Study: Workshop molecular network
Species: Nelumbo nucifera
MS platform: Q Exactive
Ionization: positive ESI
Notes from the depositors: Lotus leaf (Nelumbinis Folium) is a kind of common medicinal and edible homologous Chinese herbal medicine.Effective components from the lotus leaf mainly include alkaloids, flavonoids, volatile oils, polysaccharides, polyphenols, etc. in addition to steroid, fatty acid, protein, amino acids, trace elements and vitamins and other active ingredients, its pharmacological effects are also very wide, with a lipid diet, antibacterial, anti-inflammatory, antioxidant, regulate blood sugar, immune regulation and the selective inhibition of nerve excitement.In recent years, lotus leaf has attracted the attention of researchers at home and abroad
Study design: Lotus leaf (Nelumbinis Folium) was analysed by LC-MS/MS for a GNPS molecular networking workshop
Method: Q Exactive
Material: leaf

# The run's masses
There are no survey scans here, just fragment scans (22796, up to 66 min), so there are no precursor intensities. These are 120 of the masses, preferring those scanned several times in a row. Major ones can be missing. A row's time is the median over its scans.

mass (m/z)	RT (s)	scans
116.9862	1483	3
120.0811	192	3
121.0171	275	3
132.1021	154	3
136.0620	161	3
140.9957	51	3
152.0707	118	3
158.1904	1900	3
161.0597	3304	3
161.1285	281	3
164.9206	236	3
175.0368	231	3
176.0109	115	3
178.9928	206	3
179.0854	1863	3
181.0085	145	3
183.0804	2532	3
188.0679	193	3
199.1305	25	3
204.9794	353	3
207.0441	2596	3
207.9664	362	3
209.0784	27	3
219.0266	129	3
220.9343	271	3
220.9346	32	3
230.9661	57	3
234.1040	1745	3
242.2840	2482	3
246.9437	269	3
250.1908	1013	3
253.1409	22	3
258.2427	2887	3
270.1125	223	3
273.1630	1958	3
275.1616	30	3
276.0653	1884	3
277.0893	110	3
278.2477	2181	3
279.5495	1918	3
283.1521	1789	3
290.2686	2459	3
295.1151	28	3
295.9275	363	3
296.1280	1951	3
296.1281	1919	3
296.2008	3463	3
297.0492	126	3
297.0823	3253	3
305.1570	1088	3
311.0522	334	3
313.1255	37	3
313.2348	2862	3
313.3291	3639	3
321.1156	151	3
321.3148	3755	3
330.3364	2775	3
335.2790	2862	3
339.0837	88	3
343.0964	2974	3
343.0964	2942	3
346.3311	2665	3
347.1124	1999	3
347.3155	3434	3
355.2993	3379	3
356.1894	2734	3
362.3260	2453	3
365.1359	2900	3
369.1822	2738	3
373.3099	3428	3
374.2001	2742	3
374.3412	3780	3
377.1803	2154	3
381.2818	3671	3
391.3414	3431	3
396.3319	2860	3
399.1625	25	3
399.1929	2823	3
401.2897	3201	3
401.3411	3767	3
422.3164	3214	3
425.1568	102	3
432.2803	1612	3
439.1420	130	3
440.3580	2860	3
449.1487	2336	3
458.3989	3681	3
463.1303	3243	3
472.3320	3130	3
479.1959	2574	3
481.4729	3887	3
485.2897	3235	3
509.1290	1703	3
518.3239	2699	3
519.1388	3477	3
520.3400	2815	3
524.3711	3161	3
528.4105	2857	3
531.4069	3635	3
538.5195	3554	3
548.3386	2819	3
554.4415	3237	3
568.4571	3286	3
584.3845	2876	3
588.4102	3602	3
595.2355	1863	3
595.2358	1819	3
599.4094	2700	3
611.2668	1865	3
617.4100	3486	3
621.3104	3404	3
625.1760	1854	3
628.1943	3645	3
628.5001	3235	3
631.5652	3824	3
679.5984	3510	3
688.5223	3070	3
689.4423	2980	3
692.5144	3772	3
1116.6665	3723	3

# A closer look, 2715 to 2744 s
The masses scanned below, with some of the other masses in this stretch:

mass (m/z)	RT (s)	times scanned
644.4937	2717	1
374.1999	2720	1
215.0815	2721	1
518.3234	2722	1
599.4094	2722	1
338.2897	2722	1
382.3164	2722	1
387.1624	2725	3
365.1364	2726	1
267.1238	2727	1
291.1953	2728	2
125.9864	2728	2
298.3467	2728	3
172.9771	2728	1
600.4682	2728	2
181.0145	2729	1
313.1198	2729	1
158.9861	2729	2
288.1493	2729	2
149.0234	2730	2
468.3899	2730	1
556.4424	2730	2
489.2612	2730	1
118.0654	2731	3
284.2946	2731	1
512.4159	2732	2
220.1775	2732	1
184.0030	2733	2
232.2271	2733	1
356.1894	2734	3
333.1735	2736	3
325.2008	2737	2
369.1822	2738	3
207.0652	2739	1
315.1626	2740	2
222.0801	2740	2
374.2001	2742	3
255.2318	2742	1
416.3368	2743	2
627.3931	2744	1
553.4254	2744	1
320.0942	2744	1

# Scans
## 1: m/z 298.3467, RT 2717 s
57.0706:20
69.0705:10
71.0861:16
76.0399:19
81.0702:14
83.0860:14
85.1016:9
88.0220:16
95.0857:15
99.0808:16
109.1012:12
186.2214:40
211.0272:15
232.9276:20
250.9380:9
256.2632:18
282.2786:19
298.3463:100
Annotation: Ion formula C20H44N+; adduct and structure open.

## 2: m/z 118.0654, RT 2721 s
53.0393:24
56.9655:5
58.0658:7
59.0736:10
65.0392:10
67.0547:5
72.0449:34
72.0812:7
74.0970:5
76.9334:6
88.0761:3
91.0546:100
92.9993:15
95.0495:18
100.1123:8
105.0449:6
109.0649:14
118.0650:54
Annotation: Assigned ions: 91.0546 C7H7+, 65.0392 C5H5+, 53.0393 C4H5+. Ion formula C8H8N+; adduct and structure open. (p = 0.90)

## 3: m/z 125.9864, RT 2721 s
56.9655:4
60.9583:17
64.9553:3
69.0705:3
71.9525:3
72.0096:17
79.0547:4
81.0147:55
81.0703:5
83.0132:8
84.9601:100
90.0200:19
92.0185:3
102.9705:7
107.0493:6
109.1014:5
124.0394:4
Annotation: Formula: undetermined. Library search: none.

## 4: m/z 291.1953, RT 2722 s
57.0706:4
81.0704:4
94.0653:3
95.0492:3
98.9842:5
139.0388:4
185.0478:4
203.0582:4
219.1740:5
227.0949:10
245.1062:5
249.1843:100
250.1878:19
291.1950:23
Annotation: Fragment formulas: 249.1843 C16H25O2+, 219.1740 C15H23O+. Ion formula C18H27O3+; adduct and structure open. (p = 0.96)

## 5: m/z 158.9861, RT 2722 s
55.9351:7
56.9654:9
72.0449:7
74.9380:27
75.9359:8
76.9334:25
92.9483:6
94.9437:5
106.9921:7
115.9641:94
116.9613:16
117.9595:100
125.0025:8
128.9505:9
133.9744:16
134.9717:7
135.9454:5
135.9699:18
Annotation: Likely inorganic or metal-containing ion. (p = 0.80)

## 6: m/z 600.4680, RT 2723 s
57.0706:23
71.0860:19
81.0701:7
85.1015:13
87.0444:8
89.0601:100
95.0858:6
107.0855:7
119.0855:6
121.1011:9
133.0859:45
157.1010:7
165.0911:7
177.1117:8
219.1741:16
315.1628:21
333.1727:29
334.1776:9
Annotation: Peaks explained: 133.0859 C6H13O3+, 89.0601 C4H9O2+, 71.0860 C5H11+, 57.0706 C4H9+. [M+NH4]+ of C30H62O10; probably Polidocanol, CCCCCCCCCCCCOCCOCCOCCOCCOCCOCCOCCOCCOCCO or a near isomer. (p = 0.77) Class: Organooxygen compounds.

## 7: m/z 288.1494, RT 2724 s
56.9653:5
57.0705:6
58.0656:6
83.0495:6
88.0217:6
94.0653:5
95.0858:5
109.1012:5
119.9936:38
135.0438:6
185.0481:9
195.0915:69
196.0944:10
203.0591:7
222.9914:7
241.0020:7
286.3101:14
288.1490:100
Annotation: Peaks explained: 195.0915 C13H11N2+, 95.0858 C7H11+, 94.0653 C6H8N+, 58.0656 C3H8N+, 57.0705 C4H9+. Tentatively Triphenylguanidine, c1ccc(N=C(Nc2ccccc2)Nc2ccccc2)cc1 or a related isomer (C19H17N3, [M+H]+).

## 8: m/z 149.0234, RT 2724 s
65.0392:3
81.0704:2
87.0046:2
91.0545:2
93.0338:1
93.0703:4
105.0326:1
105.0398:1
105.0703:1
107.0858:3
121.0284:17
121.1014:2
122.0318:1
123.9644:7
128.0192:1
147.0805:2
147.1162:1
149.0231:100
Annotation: Fragments: 121.0284 C7H5O2+, 93.0338 C6H5O+, 65.0392 C5H5+. Ion formula C8H5O3+; adduct and structure open. (p = 1.00)

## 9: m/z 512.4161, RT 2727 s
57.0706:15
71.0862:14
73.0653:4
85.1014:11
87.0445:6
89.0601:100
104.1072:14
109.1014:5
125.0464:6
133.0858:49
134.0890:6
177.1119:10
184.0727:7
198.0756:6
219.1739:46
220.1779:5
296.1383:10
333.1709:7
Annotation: Assigned product ions: 219.1739 C15H23O+, 133.0858 C6H13O3+, 89.0601 C4H9O2+, 57.0706 C4H9+. Tentative composition C26H58NO8+. (p = 0.68).
Possible structures for C26H54O8 [M+NH4]+ (probability):
35% Dodecylheptaglycol, CCCCCCCCCCCCOCCOCCOCCOCCOCCOCCOCCO
65% something else

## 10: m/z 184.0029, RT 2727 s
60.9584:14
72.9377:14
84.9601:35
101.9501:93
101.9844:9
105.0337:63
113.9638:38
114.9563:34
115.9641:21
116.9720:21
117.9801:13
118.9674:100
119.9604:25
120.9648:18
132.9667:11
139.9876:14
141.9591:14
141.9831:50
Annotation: Likely inorganic or metal-containing ion. (p = 0.80)

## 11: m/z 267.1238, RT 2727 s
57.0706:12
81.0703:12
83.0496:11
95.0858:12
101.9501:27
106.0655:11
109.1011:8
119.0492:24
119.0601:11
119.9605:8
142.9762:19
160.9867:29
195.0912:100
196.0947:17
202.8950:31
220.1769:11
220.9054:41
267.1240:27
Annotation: Low-mass fragments fit 119.0601 C7H7N2+, 106.0655 C7H8N+, 95.0858 C7H11+, 83.0496 C5H7O+, 81.0703 C6H9+. Formula: undetermined. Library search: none.

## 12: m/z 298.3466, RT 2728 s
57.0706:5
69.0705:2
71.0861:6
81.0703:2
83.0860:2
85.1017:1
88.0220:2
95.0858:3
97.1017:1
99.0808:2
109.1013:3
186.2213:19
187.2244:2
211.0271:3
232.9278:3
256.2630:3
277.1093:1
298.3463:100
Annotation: Assigned ions: 186.2213 C12H28N+, 97.1017 C7H13+, 83.0860 C6H11+, 71.0861 C5H11+, 69.0705 C5H9+, 57.0706 C4H9+. Ion formula C20H44N+; adduct and structure open. (p = 0.97)

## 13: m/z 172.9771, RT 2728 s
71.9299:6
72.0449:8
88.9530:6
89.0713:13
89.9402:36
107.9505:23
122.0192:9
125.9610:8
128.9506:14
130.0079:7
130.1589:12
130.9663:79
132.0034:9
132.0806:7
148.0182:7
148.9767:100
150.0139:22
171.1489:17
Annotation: Likely inorganic or metal-containing ion. (p = 0.80)

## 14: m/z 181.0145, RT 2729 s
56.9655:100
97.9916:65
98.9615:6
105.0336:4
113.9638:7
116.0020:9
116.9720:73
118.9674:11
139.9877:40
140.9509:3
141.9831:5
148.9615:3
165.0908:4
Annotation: Likely inorganic or metal-containing ion. (p = 0.80)

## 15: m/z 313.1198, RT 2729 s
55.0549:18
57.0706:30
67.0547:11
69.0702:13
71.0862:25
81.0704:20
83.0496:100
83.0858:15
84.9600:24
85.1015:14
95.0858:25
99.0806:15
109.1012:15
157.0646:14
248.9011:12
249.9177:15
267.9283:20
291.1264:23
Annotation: Low-mass fragments fit 99.0806 C6H11O+, 95.0858 C7H11+, 83.0858 C6H11+, 83.0496 C5H7O+, 81.0704 C6H9+. Formula: undetermined. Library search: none.

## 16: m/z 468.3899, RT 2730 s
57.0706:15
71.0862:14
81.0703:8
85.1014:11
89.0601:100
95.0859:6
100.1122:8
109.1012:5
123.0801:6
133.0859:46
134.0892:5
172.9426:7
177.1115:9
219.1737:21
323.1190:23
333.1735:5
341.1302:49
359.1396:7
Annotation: Likely formula C24H50O7 ([M+NH4]+, ion C24H54NO7+). This scan alone may not settle the call. (p = 0.72).
Possible structures for C24H50O7 [M+NH4]+ (probability):
37% Hexaethylene glycol monododecyl ether, CCCCCCCCCCCCOCCOCCOCCOCCOCCOCCO
63% something else

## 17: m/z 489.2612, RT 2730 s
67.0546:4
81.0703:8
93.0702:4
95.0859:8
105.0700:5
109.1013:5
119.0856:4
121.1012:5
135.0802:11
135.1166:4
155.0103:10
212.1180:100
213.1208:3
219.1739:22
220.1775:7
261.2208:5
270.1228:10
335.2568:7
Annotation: Low-mass fragments fit 135.0802 C9H11O+, 121.1012 C9H13+, 109.1013 C8H13+, 95.0859 C7H11+, 81.0703 C6H9+. Tentative formulas, best first: C29H38NaO5+, score 0.10. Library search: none.

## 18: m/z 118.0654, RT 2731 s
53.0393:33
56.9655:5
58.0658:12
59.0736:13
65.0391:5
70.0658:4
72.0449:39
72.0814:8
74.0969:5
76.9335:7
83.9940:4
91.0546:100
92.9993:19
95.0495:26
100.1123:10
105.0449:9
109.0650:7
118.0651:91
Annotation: Assigned ions: 91.0546 C7H7+, 53.0393 C4H5+. Ion formula C8H8N+; adduct and structure open. (p = 0.90)

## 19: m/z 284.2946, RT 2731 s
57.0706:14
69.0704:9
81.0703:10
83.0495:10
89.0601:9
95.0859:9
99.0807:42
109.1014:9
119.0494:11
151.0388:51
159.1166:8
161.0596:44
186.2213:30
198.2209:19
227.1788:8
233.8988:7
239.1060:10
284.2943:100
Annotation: Fragments: 198.2209 C13H28N+, 186.2213 C12H28N+, 99.0807 C6H11O+. Likely formula C18H37NO ([M+H]+, ion C18H38NO+). (p = 0.84)

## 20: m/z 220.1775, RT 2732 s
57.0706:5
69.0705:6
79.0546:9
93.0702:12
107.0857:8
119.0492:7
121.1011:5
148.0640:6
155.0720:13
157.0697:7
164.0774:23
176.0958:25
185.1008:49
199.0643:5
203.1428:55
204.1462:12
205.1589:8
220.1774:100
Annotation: Tentative composition C15H23O+. The selected precursor is its M+1 isotope peak.

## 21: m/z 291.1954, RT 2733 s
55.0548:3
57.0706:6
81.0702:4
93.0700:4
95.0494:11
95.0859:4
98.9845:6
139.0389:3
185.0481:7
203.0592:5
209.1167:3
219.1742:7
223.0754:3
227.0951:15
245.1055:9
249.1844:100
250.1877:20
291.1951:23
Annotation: Assigned product ions: 249.1844 C16H25O2+, 219.1742 C15H23O+, 95.0859 C7H11+, 95.0494 C6H7O+, 81.0702 C6H9+, 57.0706 C4H9+. Ion formula C18H27O3+; adduct and structure open. (p = 0.96)

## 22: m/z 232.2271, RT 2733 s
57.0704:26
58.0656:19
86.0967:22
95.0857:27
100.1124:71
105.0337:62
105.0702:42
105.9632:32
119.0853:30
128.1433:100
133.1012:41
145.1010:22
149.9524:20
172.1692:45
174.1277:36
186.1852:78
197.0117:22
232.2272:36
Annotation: Neutral losses: C2H6O to 186.1852. Assigned product ions: 186.1852 C11H24NO+, 128.1433 C8H18N+. Tentative composition C13H30NO2+.

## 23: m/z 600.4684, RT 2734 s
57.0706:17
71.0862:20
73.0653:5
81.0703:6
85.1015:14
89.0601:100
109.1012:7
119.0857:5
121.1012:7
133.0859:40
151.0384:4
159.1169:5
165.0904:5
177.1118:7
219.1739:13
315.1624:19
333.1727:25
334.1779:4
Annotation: Level 3: C30H62O10 | [M+NH4]+ | Polidocanol or isomer | CCCCCCCCCCCCOCCOCCOCCOCCOCCOCCOCCOCCOCCO Branching and double-bond position are not determined by this spectrum.

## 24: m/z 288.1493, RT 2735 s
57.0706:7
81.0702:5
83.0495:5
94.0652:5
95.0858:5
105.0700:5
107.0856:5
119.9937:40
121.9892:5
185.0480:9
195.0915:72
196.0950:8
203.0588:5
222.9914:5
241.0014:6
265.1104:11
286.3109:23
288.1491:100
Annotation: Assigned product ions: 195.0915 C13H11N2+, 105.0700 C8H9+, 95.0858 C7H11+, 94.0652 C6H8N+, 81.0702 C6H9+, 57.0706 C4H9+. Tentatively Triphenylguanidine, c1ccc(N=C(Nc2ccccc2)Nc2ccccc2)cc1 or a related isomer (C19H17N3, [M+H]+).

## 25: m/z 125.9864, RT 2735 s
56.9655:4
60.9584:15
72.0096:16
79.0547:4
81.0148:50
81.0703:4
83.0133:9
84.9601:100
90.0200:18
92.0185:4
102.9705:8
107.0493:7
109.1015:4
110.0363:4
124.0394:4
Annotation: Formula: undetermined. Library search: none.

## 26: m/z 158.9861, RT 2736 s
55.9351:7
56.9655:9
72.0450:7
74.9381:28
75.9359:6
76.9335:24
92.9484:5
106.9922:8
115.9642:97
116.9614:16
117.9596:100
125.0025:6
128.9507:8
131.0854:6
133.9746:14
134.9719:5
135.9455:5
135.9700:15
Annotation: Likely inorganic or metal-containing ion. (p = 0.80)

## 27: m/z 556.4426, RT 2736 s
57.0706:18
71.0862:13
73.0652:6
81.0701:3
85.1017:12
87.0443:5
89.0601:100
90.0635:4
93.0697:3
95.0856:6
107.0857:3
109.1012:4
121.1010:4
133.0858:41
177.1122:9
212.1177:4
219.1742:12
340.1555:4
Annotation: Fragment formulas: 133.0858 C6H13O3+, 89.0601 C4H9O2+, 71.0862 C5H11+, 57.0706 C4H9+. Tentatively Octaethylene glycol monododecyl ether, CCCCCCCCCCCCOCCOCCOCCOCCOCCOCCOCCOCCO or a related isomer (C28H58O9, [M+NH4]+). (p = 0.53).
Possible structures for C28H58O9 [M+NH4]+ (probability):
42% Octaethylene glycol monododecyl ether, CCCCCCCCCCCCOCCOCCOCCOCCOCCOCCOCCOCCO
58% something else

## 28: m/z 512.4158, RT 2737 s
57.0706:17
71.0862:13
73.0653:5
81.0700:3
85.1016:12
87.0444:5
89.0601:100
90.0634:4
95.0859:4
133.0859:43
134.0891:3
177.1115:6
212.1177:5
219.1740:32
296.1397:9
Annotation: Assigned product ions: 133.0859 C6H13O3+, 89.0601 C4H9O2+. Tentative composition C26H58NO8+. (p = 0.68).
Possible structures for C26H54O8 [M+NH4]+ (probability):
35% Dodecylheptaglycol, CCCCCCCCCCCCOCCOCCOCCOCCOCCOCCOCCO
65% something else

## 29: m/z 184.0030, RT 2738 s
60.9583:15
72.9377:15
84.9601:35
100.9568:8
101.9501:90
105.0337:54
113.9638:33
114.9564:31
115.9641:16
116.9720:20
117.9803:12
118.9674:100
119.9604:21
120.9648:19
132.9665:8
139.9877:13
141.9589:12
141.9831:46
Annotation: Likely inorganic or metal-containing ion. (p = 0.80)

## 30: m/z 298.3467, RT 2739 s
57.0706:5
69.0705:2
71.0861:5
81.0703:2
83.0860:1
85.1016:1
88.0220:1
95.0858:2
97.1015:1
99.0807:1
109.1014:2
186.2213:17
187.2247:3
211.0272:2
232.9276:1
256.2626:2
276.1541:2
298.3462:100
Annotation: Assigned product ions: 186.2213 C12H28N+, 71.0861 C5H11+, 57.0706 C4H9+. Ion formula C20H44N+; adduct and structure open. (p = 0.99)

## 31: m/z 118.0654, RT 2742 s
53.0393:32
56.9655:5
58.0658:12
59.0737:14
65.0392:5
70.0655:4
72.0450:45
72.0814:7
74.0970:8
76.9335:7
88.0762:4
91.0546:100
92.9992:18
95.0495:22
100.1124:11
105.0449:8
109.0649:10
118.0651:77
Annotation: Assigned product ions: 91.0546 C7H7+, 65.0392 C5H5+, 53.0393 C4H5+. Ion formula C8H8N+; adduct and structure open. (p = 0.90)

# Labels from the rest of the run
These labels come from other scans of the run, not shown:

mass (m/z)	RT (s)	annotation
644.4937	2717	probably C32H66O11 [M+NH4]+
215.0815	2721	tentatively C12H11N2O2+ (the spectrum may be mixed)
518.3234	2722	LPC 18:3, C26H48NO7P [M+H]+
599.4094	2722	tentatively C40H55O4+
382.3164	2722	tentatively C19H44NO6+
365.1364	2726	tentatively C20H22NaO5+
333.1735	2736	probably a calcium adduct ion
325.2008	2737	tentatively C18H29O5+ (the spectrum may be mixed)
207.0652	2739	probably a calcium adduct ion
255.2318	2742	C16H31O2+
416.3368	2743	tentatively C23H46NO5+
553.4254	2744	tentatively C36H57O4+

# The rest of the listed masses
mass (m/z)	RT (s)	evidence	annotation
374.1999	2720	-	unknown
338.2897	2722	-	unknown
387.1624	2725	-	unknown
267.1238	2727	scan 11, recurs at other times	unknown (perhaps background, or a peak's tail)
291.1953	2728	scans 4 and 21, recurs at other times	C18H27O3+ (perhaps background, or a peak's tail)
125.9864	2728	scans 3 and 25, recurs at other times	unknown (perhaps background, or a peak's tail)
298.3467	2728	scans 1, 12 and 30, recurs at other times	probably C20H44N+ (perhaps background, or a peak's tail)
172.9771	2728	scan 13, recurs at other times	probably an inorganic or metal-containing ion (perhaps background, or a peak's tail)
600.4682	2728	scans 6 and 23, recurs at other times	likely Polidocanol or an isomer, C30H62O10 [M+NH4]+, usually a lab contaminant (perhaps background, or a peak's tail)
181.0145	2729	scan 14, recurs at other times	probably an inorganic or metal-containing ion (perhaps background, or a peak's tail)
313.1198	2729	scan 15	unknown
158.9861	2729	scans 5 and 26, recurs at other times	probably an inorganic or metal-containing ion (perhaps background, or a peak's tail)
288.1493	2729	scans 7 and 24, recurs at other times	tentatively Triphenylguanidine or an isomer, C19H17N3 [M+H]+, usually a lab contaminant (perhaps background, or a peak's tail)
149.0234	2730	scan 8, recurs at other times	C8H5O3+ (perhaps background, or a peak's tail)
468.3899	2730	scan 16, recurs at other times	probably C24H50O7 [M+NH4]+ (perhaps background, or a peak's tail)
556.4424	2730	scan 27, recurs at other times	tentatively Octaethylene glycol monododecyl ether or an isomer, C28H58O9 [M+NH4]+, usually a lab contaminant (perhaps background, or a peak's tail)
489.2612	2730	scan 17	unknown
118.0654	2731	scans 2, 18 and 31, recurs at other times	C8H8N+ (perhaps background, or a peak's tail)
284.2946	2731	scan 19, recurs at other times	probably C18H37NO [M+H]+ (perhaps background, or a peak's tail)
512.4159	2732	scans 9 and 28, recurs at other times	tentatively C26H58NO8+ (perhaps background, or a peak's tail)
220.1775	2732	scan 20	perhaps an isotope peak of C15H23O+
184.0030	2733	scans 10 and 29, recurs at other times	probably an inorganic or metal-containing ion (perhaps background, or a peak's tail)
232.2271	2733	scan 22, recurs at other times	tentatively C13H30NO2+ (perhaps background, or a peak's tail)
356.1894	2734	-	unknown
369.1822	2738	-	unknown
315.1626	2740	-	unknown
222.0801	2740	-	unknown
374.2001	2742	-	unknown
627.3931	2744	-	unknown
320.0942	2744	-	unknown